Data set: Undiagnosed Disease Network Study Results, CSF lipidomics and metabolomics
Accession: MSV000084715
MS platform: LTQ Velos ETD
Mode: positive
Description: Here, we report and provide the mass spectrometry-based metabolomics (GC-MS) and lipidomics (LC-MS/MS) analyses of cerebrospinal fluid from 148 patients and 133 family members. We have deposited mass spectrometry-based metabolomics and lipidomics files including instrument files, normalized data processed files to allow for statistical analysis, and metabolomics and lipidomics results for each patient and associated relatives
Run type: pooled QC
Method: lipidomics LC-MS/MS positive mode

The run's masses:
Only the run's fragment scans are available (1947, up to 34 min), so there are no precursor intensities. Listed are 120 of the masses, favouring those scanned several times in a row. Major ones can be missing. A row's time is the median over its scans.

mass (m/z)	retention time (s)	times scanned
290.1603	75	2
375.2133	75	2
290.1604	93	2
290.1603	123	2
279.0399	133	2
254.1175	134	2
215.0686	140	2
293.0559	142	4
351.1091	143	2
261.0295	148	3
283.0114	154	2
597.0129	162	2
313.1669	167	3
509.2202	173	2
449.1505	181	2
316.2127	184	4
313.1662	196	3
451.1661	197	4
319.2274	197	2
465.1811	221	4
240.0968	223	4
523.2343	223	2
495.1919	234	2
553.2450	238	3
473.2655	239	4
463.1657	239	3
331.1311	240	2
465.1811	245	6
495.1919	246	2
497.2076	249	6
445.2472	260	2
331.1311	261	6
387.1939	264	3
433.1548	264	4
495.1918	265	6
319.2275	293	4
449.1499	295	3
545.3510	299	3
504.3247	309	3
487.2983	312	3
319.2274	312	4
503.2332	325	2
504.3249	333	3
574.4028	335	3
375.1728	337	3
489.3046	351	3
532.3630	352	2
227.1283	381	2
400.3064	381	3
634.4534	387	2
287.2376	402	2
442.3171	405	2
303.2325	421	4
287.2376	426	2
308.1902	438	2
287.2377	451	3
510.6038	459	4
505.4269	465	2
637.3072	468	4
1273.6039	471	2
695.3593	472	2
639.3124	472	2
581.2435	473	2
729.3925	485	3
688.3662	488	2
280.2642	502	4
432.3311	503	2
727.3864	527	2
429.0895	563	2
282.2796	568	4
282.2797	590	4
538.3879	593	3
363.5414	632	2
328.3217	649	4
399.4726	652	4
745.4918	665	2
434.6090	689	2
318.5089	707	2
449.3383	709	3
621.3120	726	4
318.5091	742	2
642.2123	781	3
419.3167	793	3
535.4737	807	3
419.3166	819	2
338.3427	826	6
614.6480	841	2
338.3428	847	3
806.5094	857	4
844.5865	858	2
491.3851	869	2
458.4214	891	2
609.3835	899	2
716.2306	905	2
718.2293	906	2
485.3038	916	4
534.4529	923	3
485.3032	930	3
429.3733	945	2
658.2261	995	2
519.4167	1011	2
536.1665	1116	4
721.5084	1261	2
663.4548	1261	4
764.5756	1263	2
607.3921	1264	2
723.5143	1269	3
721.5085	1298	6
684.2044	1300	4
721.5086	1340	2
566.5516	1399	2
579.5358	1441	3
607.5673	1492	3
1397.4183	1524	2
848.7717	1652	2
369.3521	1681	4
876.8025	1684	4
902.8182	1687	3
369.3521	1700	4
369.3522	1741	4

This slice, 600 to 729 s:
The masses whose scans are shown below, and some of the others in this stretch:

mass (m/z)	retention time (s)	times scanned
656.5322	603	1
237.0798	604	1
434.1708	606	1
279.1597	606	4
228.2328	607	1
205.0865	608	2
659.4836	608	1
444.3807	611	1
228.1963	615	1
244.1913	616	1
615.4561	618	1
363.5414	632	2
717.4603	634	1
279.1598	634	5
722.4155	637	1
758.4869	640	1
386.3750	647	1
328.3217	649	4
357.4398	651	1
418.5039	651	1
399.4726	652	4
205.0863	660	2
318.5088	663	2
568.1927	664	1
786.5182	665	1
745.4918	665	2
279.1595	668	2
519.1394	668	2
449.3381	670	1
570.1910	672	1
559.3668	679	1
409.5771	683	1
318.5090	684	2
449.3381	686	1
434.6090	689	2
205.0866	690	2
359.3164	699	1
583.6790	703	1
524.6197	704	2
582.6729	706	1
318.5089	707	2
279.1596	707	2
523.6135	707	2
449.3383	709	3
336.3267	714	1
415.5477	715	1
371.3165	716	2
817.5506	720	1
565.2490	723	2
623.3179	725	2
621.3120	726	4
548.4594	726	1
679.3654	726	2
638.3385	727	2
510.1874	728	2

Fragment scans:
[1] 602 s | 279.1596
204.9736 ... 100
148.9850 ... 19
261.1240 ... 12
Tentative composition C16H23O4+. Some main peaks are unassigned, so the spectrum may be mixed.

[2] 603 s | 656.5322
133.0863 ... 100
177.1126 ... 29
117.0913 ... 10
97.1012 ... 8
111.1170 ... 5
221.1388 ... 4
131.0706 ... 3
[M+NH4]+ of C34H70O10; a weak lead is CCCCCCCCCCCCCCCCOCCOCCOCCOCCOCCOCCOCCOCCOCCO or something close to it. Class: Organooxygen compounds.
Fragment ions: 117.0913 C6H13O2+; 111.1170 C8H15+; 97.1012 C7H13+

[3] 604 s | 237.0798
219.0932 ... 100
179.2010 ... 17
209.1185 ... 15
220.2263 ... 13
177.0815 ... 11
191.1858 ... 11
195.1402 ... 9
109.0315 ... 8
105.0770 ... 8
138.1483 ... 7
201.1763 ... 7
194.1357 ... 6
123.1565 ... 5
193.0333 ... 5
Tentative composition C12H14ClN2O+. This scan alone may not settle the call.

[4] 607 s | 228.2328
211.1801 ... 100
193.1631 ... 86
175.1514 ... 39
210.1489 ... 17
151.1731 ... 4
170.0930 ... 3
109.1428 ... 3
Tentative composition C14H30NO+. This scan alone may not settle the call. Some main peaks are unassigned, so the spectrum may be mixed.

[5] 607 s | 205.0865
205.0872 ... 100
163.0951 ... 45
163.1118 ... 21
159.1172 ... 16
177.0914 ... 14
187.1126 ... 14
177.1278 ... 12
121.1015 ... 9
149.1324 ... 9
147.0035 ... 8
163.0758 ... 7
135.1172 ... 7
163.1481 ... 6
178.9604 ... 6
Tentative composition C12H13O3+. This scan alone may not settle the call.

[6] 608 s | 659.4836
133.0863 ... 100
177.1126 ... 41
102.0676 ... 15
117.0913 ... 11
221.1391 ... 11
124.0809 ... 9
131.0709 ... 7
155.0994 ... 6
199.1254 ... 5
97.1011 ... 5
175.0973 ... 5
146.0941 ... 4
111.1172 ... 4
Small ions: 133.0863 C6H13O3+, 131.0709 C6H11O3+, 117.0913 C6H13O2+. Commonly read as 133.0863 (polyethylene glycol unit), though other structures fit.

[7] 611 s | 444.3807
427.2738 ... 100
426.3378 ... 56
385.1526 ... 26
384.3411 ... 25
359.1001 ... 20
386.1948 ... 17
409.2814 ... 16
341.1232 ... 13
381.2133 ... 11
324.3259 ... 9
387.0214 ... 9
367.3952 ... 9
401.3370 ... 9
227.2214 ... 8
Likely siloxane background ion. This scan alone may not settle the call.

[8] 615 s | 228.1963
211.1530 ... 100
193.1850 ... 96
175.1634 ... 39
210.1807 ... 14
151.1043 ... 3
Composition C13H26NO2+; not identified further. This scan alone may not settle the call. Some main peaks are unassigned, so the spectrum may be mixed.

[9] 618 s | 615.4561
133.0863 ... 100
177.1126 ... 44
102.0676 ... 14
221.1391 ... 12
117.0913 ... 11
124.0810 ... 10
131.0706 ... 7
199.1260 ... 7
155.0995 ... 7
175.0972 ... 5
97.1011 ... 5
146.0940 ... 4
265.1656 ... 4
Small ions: 133.0863 C6H13O3+, 131.0706 C6H11O3+, 117.0913 C6H13O2+. Commonly read as 133.0863 (polyethylene glycol unit), though other structures fit.

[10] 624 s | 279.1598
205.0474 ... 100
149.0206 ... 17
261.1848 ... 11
Tentative composition C16H23O4+. Some main peaks are unassigned, so the spectrum may be mixed.

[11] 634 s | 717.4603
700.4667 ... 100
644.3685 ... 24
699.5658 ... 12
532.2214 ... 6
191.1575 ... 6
Tentative composition C42H61N4O6+. This scan alone may not settle the call. Some main peaks are unassigned, so the spectrum may be mixed.

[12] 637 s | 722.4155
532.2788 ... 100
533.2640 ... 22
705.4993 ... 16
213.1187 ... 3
[M+Na]+ of C42H57N3O6; best candidate, uncertain: Antioxidant TH-1790, Cc1cc(C(C)(C)C)c(O)c(C)c1Cn1c(=O)n(Cc2c(C)cc(C(C)(C)C)c(O)c2C)c(=O)n(Cc2c(C)cc(C(C)(C)C)c(O)c2C)c1=O. Class: Benzene and substituted derivatives. This scan alone may not settle the call.
Chance of each structure for C42H57N3O6 [M+Na]+: Antioxidant TH-1790, Cc1cc(C(C)(C)C)c(O)c(C)c1Cn1c(=O)n(Cc2c(C)cc(C(C)(C)C)c(O)c2C)c(=O)n(Cc2c(C)cc(C(C)(C)C)c(O)c2C)c1=O, p=0.53; CCc1cc(Cn2c(=O)n(Cc3cc(CC)c(O)c(C(C)(C)C)c3)c(=O)n(Cc3cc(CC)c(O)c(C(C)(C)C)c3)c2=O)cc(C(C)(C)C)c1O, p=0.03; CC(C)c1cc(Cn2c(=O)n(Cc3cc(C(C)C)c(O)c(C(C)C)c3)c(=O)n(Cc3cc(C(C)C)c(O)c(C(C)C)c3)c2=O)cc(C(C)C)c1O, p=0.03; other, p=0.41
Fragment ions: 532.2788 C29H39N3NaO5+

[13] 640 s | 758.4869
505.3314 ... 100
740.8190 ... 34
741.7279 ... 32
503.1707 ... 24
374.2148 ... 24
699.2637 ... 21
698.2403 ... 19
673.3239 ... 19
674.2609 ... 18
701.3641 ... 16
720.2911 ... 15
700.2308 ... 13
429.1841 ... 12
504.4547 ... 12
Tentative composition C44H64N5O6+. Another ion of the same compound would help confirm this.

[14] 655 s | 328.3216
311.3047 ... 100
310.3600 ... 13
Composition C20H42NO2+; not identified further. Some main peaks are unassigned, so the spectrum may be mixed.

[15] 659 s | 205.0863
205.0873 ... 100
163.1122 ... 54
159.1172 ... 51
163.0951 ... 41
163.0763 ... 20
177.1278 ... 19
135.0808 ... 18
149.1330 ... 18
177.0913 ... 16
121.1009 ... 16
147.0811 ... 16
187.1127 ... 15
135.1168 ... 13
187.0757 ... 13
Tentative composition C12H13O3+. This scan alone may not settle the call.

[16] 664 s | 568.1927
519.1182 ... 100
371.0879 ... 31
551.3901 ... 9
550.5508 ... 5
Likely siloxane background ion. This scan alone may not settle the call.

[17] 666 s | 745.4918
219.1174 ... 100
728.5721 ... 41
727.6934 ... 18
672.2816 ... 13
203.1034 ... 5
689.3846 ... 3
C44H65N4O6+; most likely C44H61N3O6 as [M+NH4]+. No structure assigned. Another ion of the same compound would help confirm this.
Fragment ions: 219.1174 C17H15+; 203.1034 C8H15N2O4+

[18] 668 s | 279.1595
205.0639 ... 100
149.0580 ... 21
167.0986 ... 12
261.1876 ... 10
Tentative composition C16H23O4+. Some main peaks are unassigned, so the spectrum may be mixed.

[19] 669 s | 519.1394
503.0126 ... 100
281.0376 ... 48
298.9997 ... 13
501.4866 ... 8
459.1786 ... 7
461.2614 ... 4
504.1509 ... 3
Likely siloxane background ion. This scan alone may not settle the call.

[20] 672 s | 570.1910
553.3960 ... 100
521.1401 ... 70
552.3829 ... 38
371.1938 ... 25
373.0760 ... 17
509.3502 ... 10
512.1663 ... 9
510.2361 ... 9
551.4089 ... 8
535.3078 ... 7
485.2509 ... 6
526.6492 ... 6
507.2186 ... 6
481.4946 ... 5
Tentative composition C28H32N3O8S+. This scan alone may not settle the call.

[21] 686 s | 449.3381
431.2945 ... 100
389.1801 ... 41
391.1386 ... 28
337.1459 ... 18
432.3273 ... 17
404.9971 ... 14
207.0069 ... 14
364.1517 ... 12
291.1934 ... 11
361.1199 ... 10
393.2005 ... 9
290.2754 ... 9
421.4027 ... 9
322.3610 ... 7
Tentative composition C26H45N2O4+. This scan alone may not settle the call. Some main peaks are unassigned, so the spectrum may be mixed.

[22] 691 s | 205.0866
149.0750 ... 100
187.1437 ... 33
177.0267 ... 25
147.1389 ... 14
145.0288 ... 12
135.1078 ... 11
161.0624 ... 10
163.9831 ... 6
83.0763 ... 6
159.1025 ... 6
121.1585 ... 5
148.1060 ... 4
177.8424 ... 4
Tentative composition C12H13O3+. This scan alone may not settle the call. Some main peaks are unassigned, so the spectrum may be mixed.

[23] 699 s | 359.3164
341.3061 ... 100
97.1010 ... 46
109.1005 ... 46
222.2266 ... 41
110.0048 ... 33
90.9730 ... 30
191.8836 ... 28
A weak lead: MG 18:0, C21H42O4, [M+H]+.
Fragment ions: 341.3061 C21H41O3+; 109.1005 C8H13+; 97.1010 C7H13+

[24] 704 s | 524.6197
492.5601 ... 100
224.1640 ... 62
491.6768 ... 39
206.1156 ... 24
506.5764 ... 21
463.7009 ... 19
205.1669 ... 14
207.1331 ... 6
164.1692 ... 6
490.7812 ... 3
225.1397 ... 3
Likely inorganic or metal-containing ion. This scan alone may not settle the call.

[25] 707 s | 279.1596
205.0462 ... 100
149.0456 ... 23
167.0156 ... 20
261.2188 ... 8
Composition C16H23O4+; not identified further. This scan alone may not settle the call. Some main peaks are unassigned, so the spectrum may be mixed.

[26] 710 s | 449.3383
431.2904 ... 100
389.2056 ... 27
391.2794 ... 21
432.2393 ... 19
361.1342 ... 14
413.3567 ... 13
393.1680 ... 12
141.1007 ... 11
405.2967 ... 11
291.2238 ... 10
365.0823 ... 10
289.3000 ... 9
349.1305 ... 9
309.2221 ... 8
Tentative composition C26H45N2O4+. This scan alone may not settle the call. Some main peaks are unassigned, so the spectrum may be mixed.

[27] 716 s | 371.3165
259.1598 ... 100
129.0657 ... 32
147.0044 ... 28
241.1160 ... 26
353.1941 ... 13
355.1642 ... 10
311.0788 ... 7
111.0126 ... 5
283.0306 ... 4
Composition C22H43O4+; not identified further. This scan alone may not settle the call. Some main peaks are unassigned, so the spectrum may be mixed.

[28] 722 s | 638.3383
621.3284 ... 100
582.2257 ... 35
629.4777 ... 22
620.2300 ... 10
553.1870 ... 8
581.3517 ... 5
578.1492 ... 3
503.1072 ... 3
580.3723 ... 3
Composition C33H54NO7P2+; not identified further. Another ion of the same compound would help confirm this.

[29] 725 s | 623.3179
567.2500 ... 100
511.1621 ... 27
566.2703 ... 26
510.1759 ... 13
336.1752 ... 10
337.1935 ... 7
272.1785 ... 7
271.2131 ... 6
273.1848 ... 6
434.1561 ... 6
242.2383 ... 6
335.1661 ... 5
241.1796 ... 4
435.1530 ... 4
Tentative composition C33H51O7P2+. What was isolated is the M+2 isotope of that ion.

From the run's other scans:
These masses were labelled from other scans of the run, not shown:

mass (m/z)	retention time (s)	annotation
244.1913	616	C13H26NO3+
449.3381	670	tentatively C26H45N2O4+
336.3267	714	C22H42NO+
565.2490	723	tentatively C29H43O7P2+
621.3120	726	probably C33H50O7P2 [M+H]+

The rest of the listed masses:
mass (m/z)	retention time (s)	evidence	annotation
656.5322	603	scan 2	tentatively CCCCCCCCCCCCCCCCOCCOCCOCCOCCOCCOCCOCCOCCOCCO or an isomer, C34H70O10 [M+NH4]+, usually a lab contaminant
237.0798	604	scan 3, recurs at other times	tentatively C12H14ClN2O+ (perhaps background, or a peak's tail)
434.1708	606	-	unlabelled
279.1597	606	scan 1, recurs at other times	tentatively C16H23O4+ (the spectrum may be mixed) (perhaps background, or a peak's tail)
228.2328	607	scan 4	tentatively C14H30NO+ (the spectrum may be mixed)
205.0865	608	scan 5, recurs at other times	tentatively C12H13O3+ (perhaps background, or a peak's tail)
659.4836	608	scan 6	unlabelled
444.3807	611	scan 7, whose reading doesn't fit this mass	unlabelled
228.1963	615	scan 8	probably C13H26NO2+ (the spectrum may be mixed)
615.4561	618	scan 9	unlabelled
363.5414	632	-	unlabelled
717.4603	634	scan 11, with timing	probably [M+NH4]+ of the molecule that gives 722.4155 (tentatively Antioxidant TH-1790), usually a lab contaminant
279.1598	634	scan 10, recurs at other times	tentatively C16H23O4+ (the spectrum may be mixed) (perhaps background, or a peak's tail)
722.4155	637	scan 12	tentatively Antioxidant TH-1790, C42H57N3O6 [M+Na]+, usually a lab contaminant
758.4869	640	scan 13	tentatively C44H64N5O6+
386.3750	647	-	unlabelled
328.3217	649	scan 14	probably C20H42NO2+ (the spectrum may be mixed)
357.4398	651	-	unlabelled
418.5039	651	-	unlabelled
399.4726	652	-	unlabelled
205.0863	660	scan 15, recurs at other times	tentatively C12H13O3+ (perhaps background, or a peak's tail)
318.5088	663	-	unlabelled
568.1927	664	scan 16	probably a siloxane background ion
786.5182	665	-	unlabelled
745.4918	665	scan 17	probably C44H61N3O6 [M+NH4]+
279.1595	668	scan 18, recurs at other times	tentatively C16H23O4+ (the spectrum may be mixed) (perhaps background, or a peak's tail)
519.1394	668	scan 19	probably a siloxane background ion
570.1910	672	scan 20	tentatively C28H32N3O8S+
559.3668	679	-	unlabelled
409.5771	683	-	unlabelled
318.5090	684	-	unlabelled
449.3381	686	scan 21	tentatively C26H45N2O4+ (the spectrum may be mixed)
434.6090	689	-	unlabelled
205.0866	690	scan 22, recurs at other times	tentatively C12H13O3+ (the spectrum may be mixed) (perhaps background, or a peak's tail)
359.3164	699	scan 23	tentatively MG 18:0, C21H42O4 [M+H]+
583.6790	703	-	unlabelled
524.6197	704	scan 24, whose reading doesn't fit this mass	unlabelled
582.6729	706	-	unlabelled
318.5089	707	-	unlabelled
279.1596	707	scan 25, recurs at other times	probably C16H23O4+ (the spectrum may be mixed) (perhaps background, or a peak's tail)
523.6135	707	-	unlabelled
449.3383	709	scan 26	tentatively C26H45N2O4+ (the spectrum may be mixed)
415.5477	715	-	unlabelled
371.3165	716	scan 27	probably C22H43O4+ (the spectrum may be mixed)
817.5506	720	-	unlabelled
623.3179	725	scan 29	perhaps an isotope peak of C33H51O7P2+
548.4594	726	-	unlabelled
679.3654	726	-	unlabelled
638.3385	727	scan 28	probably C33H54NO7P2+
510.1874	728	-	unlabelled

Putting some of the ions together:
- At 637 s, 2 masses probably come from one molecule, tentatively Antioxidant TH-1790 (C42H57N3O6), usually a lab contaminant: 722.4155 [M+Na]+ and 717.4603 [M+NH4]+.